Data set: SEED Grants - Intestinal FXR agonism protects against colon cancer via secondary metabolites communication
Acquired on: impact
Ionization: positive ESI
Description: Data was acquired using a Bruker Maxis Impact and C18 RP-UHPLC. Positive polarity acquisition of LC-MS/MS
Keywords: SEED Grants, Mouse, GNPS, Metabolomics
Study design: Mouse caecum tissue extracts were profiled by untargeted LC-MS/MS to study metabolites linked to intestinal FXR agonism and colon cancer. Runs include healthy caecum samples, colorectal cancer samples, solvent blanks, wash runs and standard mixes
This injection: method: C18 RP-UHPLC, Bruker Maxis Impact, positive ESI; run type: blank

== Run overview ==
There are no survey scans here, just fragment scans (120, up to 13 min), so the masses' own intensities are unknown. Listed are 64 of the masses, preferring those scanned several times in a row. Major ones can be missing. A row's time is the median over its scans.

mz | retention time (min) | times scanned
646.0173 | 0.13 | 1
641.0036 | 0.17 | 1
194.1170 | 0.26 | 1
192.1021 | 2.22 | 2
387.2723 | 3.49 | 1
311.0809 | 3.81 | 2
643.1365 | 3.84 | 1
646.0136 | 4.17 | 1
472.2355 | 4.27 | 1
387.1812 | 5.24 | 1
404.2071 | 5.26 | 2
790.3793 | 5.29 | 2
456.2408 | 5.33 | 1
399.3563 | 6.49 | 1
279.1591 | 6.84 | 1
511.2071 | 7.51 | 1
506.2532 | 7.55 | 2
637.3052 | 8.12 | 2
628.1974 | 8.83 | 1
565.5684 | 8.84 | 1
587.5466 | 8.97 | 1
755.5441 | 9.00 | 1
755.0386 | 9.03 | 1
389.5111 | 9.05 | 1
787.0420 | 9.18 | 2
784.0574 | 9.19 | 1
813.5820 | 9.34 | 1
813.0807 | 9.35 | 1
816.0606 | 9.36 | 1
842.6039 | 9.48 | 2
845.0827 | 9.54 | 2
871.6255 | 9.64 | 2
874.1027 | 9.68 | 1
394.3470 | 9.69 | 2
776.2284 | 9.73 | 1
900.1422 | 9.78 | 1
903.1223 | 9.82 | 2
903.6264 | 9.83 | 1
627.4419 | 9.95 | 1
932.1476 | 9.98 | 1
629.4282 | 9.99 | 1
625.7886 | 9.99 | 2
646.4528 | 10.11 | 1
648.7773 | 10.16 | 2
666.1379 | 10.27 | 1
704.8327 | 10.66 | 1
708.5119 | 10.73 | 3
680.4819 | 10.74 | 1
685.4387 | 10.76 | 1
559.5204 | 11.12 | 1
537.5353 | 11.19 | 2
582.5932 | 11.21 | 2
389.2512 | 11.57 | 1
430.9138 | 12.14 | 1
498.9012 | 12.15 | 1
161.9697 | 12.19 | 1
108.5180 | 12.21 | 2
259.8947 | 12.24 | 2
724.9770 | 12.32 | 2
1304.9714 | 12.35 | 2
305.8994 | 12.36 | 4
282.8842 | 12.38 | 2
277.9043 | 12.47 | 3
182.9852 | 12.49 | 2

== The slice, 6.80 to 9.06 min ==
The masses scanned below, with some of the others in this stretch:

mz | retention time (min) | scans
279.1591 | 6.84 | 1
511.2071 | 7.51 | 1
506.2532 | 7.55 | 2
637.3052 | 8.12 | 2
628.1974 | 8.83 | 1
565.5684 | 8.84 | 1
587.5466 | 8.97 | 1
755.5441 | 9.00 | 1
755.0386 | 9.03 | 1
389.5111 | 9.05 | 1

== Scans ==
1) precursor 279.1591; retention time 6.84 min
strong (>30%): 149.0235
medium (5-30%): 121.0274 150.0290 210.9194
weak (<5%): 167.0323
Likely formula C16H22O4 ([M+H]+, ion C16H23O4+). Confidence 0.87. Likely class: Benzene and substituted derivatives.
Candidates for C16H22O4 [M+H]+, with the chance of each: Diisobutyl phthalate, CC(C)COC(=O)c1ccccc1C(=O)OCC(C)C (13%); Octyl hydrogen phthalate, CCCCCCCCOC(=O)c1ccccc1C(=O)O (10%); Dibutyl phthalate, CCCCOC(=O)c1ccccc1C(=O)OCCCC (5%); other (72%)
Assigned peaks: 121.0274 C7H5O2+ (C9H18O2 lost); 149.0235 C8H5O3+ (C8H18O lost)

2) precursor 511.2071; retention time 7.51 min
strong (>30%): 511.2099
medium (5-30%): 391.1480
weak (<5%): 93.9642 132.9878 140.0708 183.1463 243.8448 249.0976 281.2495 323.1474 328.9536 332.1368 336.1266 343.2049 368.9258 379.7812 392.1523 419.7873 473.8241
Ion formula probably C30H32NaO6+. This ion alone may not settle the call.

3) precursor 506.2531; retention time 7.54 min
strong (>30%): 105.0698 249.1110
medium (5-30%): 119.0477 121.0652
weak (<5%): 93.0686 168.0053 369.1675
Tentatively Cc1ccc(C2OCC(C3OC(c4ccc(C)cc4)OC4COC(c5ccc(C)cc5)OC43)O2)cc1 or a related isomer (C30H32O6, [M+NH4]+). Confidence 0.51.
Candidates for C30H32O6 [M+NH4]+, with the chance of each: Cc1ccc(C2OCC(C3OC(c4ccc(C)cc4)OC4COC(c5ccc(C)cc5)OC43)O2)cc1 (19%); other (81%)
Assigned peaks: 105.0698 C8H9+; 121.0652 C8H9O+; 249.1110 C14H17O4+; 369.1675 C22H25O5+ (C8H11NO lost)

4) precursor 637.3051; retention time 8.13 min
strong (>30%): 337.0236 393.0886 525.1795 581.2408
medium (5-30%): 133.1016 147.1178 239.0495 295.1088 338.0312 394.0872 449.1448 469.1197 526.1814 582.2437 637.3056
Neutral losses: C4H8 to 581.2408. Fragments with one fitting formula: 133.1016 C10H13+.

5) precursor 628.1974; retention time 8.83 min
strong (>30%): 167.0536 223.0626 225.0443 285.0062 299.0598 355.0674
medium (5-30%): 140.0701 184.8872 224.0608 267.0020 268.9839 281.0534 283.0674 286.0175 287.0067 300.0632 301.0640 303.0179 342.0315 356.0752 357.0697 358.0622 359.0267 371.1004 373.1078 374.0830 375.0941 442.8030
Likely siloxane background ion. Confidence 0.95.

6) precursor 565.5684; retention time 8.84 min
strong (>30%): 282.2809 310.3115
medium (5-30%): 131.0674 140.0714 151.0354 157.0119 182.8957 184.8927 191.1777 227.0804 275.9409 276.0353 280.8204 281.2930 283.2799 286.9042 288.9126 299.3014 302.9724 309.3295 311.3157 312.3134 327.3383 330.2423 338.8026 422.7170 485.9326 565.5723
Composition C36H73N2O2+; not identified further. A better scan would help confirm this.

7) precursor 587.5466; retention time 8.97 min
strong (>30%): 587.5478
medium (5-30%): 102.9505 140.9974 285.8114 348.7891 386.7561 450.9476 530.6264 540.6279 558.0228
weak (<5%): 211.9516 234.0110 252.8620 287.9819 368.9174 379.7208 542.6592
Likely inorganic or metal-containing ion. Confidence 0.65.

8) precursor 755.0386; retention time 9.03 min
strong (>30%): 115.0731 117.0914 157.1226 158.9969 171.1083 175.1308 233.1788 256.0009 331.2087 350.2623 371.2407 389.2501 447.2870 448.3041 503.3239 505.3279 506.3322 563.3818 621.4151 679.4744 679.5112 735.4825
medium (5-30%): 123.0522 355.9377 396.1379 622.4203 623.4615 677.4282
Fragments with one fitting formula: 157.1226 C9H17O2+, 117.0914 C6H13O2+.

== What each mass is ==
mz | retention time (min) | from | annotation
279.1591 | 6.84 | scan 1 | probably C16H22O4 [M+H]+
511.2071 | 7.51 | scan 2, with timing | probably [M+Na]+ of the molecule that gives 506.2532 (C30H32O6), usually a lab contaminant
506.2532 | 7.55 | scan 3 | tentatively Cc1ccc(C2OCC(C3OC(c4ccc(C)cc4)OC4COC(c5ccc(C)cc5)OC43)O2)cc1 or an isomer, C30H32O6 [M+NH4]+, usually a lab contaminant
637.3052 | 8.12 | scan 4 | no label
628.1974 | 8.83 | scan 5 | probably a siloxane background ion
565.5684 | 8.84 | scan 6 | probably C36H73N2O2+
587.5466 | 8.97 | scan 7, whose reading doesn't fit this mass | no label
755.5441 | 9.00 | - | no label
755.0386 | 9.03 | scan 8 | no label
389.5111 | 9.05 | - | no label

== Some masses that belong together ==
- At 7.55 min, 2 masses probably come from one molecule, tentatively Cc1ccc(C2OCC(C3OC(c4ccc(C)cc4)OC4COC(c5ccc(C)cc5)OC43)O2)cc1 or an isomer (C30H32O6), usually a lab contaminant: 506.2532 [M+NH4]+ and 511.2071 [M+Na]+.